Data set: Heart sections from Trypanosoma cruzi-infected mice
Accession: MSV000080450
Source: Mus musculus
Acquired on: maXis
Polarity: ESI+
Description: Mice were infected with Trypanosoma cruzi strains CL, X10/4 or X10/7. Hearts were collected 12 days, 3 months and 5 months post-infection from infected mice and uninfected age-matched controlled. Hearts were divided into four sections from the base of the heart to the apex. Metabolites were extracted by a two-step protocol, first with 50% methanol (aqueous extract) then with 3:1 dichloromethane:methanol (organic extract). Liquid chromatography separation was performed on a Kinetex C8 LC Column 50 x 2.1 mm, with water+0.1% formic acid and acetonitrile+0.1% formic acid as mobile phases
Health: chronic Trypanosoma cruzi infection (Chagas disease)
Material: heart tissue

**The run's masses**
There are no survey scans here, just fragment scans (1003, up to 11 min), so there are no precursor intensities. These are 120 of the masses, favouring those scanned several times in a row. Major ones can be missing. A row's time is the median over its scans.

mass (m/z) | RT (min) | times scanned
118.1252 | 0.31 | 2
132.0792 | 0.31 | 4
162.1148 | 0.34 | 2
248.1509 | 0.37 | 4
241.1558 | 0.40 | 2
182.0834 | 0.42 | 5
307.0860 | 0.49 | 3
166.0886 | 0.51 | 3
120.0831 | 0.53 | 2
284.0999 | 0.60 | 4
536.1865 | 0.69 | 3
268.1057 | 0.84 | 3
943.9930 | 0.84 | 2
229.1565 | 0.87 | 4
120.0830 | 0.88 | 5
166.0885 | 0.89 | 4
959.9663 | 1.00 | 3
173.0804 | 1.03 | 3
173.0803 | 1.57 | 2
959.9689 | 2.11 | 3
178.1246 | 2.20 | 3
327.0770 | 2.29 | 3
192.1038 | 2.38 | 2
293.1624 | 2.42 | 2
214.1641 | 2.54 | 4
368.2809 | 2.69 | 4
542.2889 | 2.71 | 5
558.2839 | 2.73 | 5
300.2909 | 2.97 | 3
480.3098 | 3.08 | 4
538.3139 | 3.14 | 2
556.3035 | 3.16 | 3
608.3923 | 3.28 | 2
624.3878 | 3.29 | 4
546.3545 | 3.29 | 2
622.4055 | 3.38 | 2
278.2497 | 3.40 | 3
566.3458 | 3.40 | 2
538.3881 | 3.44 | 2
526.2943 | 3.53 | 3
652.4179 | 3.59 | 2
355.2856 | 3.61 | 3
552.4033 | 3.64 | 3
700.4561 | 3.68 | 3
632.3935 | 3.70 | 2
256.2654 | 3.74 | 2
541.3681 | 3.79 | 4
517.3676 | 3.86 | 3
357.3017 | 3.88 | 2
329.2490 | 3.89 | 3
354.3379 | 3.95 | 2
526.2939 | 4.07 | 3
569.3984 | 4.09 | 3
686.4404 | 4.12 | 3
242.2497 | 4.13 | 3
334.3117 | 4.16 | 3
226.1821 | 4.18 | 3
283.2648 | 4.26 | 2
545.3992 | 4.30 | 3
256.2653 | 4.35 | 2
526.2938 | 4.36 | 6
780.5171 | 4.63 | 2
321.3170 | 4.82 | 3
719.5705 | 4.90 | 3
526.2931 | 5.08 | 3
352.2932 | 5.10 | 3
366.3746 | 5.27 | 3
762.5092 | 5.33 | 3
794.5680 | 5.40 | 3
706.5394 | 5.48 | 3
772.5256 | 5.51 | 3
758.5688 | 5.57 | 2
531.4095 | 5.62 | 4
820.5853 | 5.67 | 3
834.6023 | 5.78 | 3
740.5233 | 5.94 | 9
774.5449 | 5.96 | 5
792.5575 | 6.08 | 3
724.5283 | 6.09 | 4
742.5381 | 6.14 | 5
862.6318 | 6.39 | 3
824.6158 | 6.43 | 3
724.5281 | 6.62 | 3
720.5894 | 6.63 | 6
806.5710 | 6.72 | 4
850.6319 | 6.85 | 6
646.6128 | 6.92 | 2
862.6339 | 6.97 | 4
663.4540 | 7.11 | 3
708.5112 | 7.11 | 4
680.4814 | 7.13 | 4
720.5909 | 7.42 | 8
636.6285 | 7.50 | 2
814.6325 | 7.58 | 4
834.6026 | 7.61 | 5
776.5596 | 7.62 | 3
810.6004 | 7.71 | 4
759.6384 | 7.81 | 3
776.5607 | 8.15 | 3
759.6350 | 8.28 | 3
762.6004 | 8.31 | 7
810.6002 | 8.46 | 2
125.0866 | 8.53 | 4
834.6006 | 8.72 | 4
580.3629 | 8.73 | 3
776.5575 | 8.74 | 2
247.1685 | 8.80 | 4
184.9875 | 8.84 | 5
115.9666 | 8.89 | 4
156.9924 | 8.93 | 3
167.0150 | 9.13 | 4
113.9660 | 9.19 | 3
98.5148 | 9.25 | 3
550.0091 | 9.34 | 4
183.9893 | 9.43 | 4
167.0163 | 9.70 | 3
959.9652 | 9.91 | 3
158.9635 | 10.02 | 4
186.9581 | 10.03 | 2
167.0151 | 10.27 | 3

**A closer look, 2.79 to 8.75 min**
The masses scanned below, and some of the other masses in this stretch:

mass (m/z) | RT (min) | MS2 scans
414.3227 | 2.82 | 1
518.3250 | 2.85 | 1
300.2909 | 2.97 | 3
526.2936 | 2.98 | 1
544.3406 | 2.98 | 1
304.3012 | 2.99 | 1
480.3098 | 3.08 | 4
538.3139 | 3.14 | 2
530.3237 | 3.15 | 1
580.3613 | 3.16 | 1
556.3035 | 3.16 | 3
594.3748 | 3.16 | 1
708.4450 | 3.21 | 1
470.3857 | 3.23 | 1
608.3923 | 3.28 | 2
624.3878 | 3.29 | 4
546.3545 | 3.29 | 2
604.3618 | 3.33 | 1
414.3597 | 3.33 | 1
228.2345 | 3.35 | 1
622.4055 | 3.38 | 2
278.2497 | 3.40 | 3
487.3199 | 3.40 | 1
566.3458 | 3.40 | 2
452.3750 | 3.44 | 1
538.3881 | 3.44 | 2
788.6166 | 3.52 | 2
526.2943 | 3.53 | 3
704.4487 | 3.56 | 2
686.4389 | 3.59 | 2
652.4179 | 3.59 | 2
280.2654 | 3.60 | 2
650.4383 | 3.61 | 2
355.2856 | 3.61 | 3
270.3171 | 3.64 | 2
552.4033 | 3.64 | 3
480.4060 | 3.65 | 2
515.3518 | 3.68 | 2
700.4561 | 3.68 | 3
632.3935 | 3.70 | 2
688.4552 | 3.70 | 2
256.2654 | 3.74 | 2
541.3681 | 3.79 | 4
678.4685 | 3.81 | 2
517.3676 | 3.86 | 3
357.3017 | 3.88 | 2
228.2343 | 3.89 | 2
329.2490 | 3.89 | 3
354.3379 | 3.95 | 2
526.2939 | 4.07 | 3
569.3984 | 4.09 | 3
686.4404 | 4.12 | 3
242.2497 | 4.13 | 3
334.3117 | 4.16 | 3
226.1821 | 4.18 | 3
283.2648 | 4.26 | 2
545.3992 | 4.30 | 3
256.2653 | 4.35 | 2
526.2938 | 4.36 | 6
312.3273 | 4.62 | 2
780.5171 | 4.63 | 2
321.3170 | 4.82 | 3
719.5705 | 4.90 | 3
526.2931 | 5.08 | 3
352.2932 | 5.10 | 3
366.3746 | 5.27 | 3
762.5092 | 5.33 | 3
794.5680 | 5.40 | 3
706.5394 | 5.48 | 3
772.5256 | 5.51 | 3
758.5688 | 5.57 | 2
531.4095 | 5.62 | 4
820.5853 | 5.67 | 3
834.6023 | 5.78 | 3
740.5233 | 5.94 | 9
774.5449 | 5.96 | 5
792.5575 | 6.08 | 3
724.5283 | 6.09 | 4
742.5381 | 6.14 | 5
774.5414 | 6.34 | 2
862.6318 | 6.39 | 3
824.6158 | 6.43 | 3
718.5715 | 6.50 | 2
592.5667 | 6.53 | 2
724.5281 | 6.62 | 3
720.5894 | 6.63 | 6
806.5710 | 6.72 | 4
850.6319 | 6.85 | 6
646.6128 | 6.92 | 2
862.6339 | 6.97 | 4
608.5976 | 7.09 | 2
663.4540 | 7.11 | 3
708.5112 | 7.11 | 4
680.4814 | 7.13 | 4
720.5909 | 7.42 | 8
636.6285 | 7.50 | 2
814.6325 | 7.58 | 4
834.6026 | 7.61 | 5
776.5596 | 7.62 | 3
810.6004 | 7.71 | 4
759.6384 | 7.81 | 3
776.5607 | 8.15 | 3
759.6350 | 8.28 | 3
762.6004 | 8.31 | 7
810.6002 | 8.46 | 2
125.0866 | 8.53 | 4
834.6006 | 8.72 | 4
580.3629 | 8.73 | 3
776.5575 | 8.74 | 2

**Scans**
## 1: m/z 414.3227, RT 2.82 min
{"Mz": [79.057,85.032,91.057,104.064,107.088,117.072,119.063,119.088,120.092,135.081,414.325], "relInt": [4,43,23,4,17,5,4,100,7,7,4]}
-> Tentative composition C23H44NO5+. A better scan would help confirm this. Much of the strong signal is not assigned to this ion.

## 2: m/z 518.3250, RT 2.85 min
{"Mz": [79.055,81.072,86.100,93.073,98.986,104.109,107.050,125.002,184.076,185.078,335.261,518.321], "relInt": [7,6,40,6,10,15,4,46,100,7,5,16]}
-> Likely formula C26H48NO7P ([M+H]+, ion C26H49NO7P+). Likely class: Glycerophospholipids.
Assigned peaks:
m/z 518.321 C26H49NO7P+ precursor
m/z 107.050 C7H7O+
m/z 79.055 C6H7+

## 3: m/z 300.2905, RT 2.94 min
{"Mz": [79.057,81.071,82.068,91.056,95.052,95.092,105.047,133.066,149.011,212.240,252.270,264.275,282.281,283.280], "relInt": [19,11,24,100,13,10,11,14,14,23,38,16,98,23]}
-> Ion formula C18H38NO2+; adduct and structure open. Much of the strong signal is not assigned to this ion.

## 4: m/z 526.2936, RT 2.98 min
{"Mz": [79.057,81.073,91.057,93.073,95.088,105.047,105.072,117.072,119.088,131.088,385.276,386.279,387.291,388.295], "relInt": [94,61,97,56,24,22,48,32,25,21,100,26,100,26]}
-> Tentative composition C27H45NO7P+. A better scan would help confirm this. Much of the strong signal is not assigned to this ion.

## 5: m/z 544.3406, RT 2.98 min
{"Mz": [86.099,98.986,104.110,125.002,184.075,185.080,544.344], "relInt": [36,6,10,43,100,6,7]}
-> A weak lead: LPC 20:4, C28H50NO7P, [M+H]+.

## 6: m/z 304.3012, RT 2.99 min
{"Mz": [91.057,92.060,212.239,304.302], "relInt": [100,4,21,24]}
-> Tentative composition C21H38N+. A better scan would help confirm this. Much of the strong signal is not assigned to this ion.

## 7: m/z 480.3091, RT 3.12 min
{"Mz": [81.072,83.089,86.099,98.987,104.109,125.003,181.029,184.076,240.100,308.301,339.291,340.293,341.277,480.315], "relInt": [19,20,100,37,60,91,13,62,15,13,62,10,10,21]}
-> Tentative composition C23H47NO7P+. Likely class: Glycerophospholipids. A better scan would help confirm this.
Assigned peaks:
m/z 339.291 C21H39O3+

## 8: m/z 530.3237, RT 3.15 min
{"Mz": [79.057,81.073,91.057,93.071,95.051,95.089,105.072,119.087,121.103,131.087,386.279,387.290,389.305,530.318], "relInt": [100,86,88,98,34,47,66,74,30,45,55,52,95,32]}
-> Ion formula C27H49NO7P+; adduct and structure open. Likely class: Glycerophospholipids.
Assigned peaks:
m/z 530.318 C27H49NO7P+ precursor
m/z 389.305 C25H41O3+
m/z 387.290 C25H39O3+
m/z 386.279 C21H41NO3P+
m/z 131.087 C10H11+
m/z 119.087 C9H11+
m/z 93.071 C7H9+

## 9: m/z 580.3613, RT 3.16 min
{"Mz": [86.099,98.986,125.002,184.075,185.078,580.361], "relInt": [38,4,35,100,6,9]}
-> Likely formula C28H54NO9P ([M+H]+, ion C28H55NO9P+). Likely class: Glycerophospholipids.

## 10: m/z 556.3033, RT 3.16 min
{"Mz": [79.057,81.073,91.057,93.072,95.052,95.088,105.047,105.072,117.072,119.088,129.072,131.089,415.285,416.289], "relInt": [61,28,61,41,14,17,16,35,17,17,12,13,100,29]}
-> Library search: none. Formula: undetermined. Losses from the precursor: C2H8NO4P to 415.285.

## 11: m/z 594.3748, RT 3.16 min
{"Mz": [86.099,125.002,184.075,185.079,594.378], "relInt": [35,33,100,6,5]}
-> Probably PC 21:1;O, C29H57NO9P, as [M]+.

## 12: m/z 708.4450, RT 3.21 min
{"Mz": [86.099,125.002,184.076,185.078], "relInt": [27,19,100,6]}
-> Tentative composition C35H67NO11P+.

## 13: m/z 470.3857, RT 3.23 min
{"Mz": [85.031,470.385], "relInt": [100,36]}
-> Tentative composition C27H52NO5+. Another ion of the same compound would help confirm this. Much of the strong signal is not assigned to this ion.

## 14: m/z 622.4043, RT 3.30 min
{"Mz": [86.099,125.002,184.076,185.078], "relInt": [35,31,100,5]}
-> A weak lead: PC 23:1;O, C31H60NO9P, [M+H]+.

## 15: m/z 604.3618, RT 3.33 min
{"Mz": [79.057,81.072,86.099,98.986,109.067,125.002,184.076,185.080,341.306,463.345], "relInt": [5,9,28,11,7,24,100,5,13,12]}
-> Tentative composition C30H55NO9P+.
Assigned peaks:
m/z 463.345 C28H47O5+
m/z 341.306 C21H41O3+

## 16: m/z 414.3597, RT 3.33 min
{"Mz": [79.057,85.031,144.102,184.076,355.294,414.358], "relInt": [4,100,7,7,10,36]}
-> Tentative composition C24H48NO4+. Much of the strong signal is not assigned to this ion.

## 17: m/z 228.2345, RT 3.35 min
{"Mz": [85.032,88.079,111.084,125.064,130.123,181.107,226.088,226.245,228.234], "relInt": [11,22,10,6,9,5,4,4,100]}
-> Tentative composition C14H30NO+. A better scan would help confirm this.

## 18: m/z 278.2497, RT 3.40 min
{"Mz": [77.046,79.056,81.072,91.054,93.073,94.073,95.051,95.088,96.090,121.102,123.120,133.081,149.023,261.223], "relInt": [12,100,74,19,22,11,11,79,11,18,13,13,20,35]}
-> Tentative composition C18H32NO+. Much of the strong signal is not assigned to this ion.

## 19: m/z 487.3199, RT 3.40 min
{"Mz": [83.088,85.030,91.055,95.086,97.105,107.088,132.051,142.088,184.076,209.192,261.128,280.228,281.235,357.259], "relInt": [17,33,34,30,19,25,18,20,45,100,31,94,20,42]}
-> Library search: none. Formula: undetermined. Small ions: 95.086 C7H11+, 91.055 C7H7+. Possible markers: 91.055 (benzyl or tropylium).

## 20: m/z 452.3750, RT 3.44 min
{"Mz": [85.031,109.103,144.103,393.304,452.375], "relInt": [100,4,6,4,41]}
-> Tentative composition C27H50NO4+. A better scan would help confirm this. Much of the strong signal is not assigned to this ion.

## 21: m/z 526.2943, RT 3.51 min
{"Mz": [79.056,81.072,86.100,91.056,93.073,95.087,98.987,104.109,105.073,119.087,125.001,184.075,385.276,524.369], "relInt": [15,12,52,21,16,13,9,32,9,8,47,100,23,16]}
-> Tentative composition C27H45NO7P+.
Assigned peaks:
m/z 385.276 C25H37O3+
m/z 119.087 C9H11+
m/z 95.087 C7H11+
m/z 91.056 C7H7+

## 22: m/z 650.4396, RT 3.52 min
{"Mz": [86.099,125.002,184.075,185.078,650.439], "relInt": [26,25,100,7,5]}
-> Probably PC 25:1;O, C33H65NO9P, as [M]+.

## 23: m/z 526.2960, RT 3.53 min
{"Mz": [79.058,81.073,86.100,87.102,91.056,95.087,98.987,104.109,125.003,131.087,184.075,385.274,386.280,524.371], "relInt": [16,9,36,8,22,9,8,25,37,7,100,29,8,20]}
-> Tentative composition C27H45NO7P+.
Assigned peaks:
m/z 385.274 C25H37O3+
m/z 95.087 C7H11+

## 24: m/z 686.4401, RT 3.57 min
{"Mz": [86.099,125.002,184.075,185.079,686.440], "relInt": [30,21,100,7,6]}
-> Tentative composition C36H65NO9P+. Likely class: Glycerophospholipids.

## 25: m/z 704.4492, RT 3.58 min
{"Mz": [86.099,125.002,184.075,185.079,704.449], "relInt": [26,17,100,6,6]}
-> A weak lead: PC 28:3;O2, C36H66NO10P, [M+H]+.

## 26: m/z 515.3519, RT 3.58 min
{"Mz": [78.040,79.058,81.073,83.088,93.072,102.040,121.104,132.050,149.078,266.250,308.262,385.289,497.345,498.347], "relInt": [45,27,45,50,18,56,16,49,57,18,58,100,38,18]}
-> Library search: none. Formula: undetermined. Losses from the precursor: H2O to 497.345.

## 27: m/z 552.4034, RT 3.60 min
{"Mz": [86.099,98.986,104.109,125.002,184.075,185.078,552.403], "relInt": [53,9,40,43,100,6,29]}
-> Likely formula C28H58NO7P ([M+H]+, ion C28H59NO7P+). Likely class: Glycerophospholipids.

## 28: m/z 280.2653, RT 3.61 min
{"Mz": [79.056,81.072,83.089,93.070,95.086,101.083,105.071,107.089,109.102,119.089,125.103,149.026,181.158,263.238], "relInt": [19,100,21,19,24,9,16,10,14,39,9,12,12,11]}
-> Tentative composition C18H34NO+. A better scan would help confirm this. Much of the strong signal is not assigned to this ion.

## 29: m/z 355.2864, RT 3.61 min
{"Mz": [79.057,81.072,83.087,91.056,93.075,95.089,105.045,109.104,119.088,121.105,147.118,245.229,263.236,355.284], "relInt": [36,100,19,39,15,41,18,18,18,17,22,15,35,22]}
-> Ion formula C21H39O4+; adduct and structure open. Much of the strong signal is not assigned to this ion.

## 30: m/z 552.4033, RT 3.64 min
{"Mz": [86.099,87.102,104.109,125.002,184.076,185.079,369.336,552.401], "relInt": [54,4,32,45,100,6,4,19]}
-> Likely formula C28H58NO7P ([M+H]+, ion C28H59NO7P+). Likely class: Glycerophospholipids.
Assigned peaks:
m/z 552.401 C28H59NO7P+ precursor
m/z 369.336 C23H45O3+

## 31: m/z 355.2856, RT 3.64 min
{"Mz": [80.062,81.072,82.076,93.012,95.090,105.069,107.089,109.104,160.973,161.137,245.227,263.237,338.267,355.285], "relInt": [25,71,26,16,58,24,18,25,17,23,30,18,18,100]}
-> Tentative composition C21H39O4+. Much of the strong signal is not assigned to this ion.

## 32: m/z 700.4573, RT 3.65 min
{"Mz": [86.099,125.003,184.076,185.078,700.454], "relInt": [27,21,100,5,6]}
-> Tentative composition C35H68NNaO9P+. Another ion of the same compound would help confirm this.

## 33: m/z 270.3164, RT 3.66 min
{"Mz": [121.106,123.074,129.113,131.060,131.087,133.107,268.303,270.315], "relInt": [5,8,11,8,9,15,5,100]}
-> Tentative composition C18H40N+.

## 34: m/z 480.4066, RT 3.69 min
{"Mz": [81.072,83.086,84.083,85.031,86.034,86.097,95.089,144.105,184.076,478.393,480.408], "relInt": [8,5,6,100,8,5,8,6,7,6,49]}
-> Ion formula C29H54NO4+; adduct and structure open. Much of the strong signal is not assigned to this ion.

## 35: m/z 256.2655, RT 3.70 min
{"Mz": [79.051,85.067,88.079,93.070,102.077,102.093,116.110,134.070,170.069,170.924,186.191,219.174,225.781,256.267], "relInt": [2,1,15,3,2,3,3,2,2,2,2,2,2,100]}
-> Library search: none. Formula: undetermined.

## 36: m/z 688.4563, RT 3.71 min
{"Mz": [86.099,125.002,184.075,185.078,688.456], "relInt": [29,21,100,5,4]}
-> Tentative composition C36H67NO9P+. Likely class: Glycerophospholipids.

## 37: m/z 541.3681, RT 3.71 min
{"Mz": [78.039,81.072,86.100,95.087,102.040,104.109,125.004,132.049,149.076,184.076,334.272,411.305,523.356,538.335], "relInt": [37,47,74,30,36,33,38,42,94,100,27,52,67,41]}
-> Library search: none. Formula: undetermined. Losses from the precursor: H2O to 523.356.

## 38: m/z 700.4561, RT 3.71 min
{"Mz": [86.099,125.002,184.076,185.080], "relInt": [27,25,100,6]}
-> Tentative composition C35H68NNaO9P+. Another ion of the same compound would help confirm this.

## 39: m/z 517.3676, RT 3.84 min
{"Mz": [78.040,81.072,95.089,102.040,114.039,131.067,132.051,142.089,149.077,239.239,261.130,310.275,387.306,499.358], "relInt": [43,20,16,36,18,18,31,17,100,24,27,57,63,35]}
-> Ion formula C27H53N2O5S+; adduct and structure open. A better scan would help confirm this.

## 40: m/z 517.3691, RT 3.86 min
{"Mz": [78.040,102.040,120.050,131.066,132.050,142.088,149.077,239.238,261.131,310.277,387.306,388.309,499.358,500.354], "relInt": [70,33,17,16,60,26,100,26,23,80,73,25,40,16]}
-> Ion formula C27H53N2O5S+; adduct and structure open. A better scan would help confirm this. Much of the strong signal is not assigned to this ion.

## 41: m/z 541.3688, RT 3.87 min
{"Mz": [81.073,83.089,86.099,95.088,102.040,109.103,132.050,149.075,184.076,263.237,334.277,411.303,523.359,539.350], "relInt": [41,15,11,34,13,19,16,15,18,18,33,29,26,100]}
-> Likely formula C29H52N2O5S ([M+H]+, ion C29H53N2O5S+).

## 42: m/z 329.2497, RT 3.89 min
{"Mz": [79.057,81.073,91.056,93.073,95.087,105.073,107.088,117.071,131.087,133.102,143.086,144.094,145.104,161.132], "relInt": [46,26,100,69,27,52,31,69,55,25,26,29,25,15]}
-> Ion formula C22H33O2+; adduct and structure open. A better scan would help confirm this. Much of the strong signal is not assigned to this ion.

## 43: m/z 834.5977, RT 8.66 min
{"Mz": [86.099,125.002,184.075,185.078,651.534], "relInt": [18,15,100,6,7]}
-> phosphatidylcholine; PC 40:6; C48H84NO8P; [M+H]+. Sum composition; the individual chains are not resolved.

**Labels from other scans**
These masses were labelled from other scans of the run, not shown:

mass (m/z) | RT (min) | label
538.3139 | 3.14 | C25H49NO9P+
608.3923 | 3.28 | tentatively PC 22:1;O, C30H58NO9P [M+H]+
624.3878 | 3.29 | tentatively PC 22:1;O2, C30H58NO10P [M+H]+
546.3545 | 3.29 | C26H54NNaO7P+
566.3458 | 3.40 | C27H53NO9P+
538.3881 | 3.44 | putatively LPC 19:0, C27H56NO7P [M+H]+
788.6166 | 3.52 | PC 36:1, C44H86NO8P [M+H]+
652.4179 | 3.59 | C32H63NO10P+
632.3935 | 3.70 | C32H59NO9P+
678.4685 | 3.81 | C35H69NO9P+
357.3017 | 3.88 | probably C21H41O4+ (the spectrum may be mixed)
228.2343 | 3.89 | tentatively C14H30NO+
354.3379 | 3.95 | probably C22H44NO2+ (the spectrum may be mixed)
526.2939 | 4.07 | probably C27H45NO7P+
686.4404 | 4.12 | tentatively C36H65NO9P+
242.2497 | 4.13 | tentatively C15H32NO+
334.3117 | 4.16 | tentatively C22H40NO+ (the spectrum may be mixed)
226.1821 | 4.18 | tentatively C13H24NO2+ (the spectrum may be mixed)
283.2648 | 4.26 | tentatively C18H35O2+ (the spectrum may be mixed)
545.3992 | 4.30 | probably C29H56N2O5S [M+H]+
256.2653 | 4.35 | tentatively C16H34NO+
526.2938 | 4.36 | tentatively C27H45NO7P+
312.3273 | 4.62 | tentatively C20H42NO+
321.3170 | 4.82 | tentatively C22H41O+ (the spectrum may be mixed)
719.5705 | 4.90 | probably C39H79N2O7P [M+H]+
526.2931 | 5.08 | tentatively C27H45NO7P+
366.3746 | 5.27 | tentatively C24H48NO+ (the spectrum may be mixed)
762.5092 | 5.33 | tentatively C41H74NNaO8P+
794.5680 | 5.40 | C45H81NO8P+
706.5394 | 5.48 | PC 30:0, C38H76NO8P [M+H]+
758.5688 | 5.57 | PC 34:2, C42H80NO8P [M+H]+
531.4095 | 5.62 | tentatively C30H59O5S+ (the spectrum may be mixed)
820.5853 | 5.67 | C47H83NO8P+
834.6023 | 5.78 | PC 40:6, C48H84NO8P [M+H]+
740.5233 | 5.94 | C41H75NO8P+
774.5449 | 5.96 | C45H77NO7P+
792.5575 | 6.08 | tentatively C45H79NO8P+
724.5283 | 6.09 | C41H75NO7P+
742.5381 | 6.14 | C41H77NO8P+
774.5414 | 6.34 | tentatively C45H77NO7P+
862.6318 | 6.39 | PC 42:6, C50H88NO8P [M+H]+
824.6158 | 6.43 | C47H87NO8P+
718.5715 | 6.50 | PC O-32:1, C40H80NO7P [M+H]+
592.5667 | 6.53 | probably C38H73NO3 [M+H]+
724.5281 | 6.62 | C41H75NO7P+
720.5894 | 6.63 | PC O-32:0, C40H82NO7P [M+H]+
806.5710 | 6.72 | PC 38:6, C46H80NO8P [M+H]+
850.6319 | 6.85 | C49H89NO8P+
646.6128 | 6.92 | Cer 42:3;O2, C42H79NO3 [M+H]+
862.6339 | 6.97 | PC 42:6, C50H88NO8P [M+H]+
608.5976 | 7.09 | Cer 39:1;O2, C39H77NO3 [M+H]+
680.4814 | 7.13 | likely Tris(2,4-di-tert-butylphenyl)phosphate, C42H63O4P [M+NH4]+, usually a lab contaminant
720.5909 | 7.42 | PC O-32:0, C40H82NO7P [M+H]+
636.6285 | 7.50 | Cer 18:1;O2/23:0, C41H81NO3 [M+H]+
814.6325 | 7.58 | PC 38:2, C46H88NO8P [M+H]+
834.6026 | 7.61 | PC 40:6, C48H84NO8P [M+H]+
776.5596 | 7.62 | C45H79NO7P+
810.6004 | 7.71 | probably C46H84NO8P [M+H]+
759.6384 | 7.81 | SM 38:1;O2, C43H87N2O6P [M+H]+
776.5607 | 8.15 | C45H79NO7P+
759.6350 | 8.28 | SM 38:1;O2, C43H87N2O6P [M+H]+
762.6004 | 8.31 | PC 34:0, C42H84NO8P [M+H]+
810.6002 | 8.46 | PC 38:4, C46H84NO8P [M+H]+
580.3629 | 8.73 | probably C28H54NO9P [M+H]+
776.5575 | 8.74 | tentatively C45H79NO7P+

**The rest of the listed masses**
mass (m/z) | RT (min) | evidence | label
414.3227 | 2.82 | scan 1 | tentatively C23H44NO5+ (the spectrum may be mixed)
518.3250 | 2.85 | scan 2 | probably C26H48NO7P [M+H]+
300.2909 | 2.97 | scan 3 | probably C18H38NO2+ (the spectrum may be mixed)
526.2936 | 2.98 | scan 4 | tentatively C27H45NO7P+ (the spectrum may be mixed)
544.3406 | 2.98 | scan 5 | tentatively LPC 20:4, C28H50NO7P [M+H]+
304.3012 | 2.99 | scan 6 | tentatively C21H38N+ (the spectrum may be mixed)
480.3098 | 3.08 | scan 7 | tentatively C23H47NO7P+
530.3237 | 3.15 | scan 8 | C27H49NO7P+
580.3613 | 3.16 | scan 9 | probably C28H54NO9P [M+H]+
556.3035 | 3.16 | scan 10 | not assigned
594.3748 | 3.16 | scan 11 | likely PC 21:1;O, C29H57NO9P [M]+
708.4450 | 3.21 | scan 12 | tentatively C35H67NO11P+
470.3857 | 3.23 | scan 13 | tentatively C27H52NO5+ (the spectrum may be mixed)
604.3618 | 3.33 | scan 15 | tentatively C30H55NO9P+
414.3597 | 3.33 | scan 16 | tentatively C24H48NO4+ (the spectrum may be mixed)
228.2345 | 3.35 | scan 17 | tentatively C14H30NO+
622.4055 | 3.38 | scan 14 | tentatively PC 23:1;O, C31H60NO9P [M+H]+
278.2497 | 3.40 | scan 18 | tentatively C18H32NO+ (the spectrum may be mixed)
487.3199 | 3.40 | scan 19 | not assigned
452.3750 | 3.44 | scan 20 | tentatively C27H50NO4+ (the spectrum may be mixed)
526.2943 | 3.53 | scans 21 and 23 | tentatively C27H45NO7P+
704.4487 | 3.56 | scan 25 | tentatively PC 28:3;O2, C36H66NO10P [M+H]+
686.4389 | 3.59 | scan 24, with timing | probably [M+H-H2O]+ of the molecule that gives 704.4487 (tentatively PC 28:3;O2)
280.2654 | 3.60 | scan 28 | tentatively C18H34NO+ (the spectrum may be mixed)
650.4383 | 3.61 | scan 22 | likely PC 25:1;O, C33H65NO9P [M]+
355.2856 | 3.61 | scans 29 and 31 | probably C21H39O4+ (the spectrum may be mixed)
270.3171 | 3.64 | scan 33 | tentatively C18H40N+
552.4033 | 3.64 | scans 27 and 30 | probably C28H58NO7P [M+H]+
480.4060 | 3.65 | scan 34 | probably C29H54NO4+ (the spectrum may be mixed)
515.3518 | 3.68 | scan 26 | not assigned
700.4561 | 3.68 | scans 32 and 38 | tentatively C35H68NNaO9P+
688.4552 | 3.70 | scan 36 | tentatively C36H67NO9P+
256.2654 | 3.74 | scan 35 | not assigned
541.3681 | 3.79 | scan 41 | probably C29H52N2O5S [M+H]+
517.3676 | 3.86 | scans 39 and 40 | probably C27H53N2O5S+
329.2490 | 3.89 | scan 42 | probably C22H33O2+ (the spectrum may be mixed)
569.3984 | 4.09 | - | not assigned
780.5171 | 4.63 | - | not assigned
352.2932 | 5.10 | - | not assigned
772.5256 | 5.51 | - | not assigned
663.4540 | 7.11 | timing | probably [M+H]+ of the molecule that gives 680.4814 (likely Tris(2,4-di-tert-butylphenyl)phosphate), usually a lab contaminant
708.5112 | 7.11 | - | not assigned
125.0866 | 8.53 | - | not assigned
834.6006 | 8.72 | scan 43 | PC 40:6, C48H84NO8P [M+H]+

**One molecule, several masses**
- At 3.56 min, 2 masses probably come from one molecule, tentatively PC 28:3;O2 (C36H66NO10P): 704.4487 [M+H]+ and 686.4389 [M+H-H2O]+.
- At 7.13 min, 2 masses probably come from one molecule, likely Tris(2,4-di-tert-butylphenyl)phosphate (C42H63O4P), usually a lab contaminant: 680.4814 [M+NH4]+ and 663.4540 [M+H]+.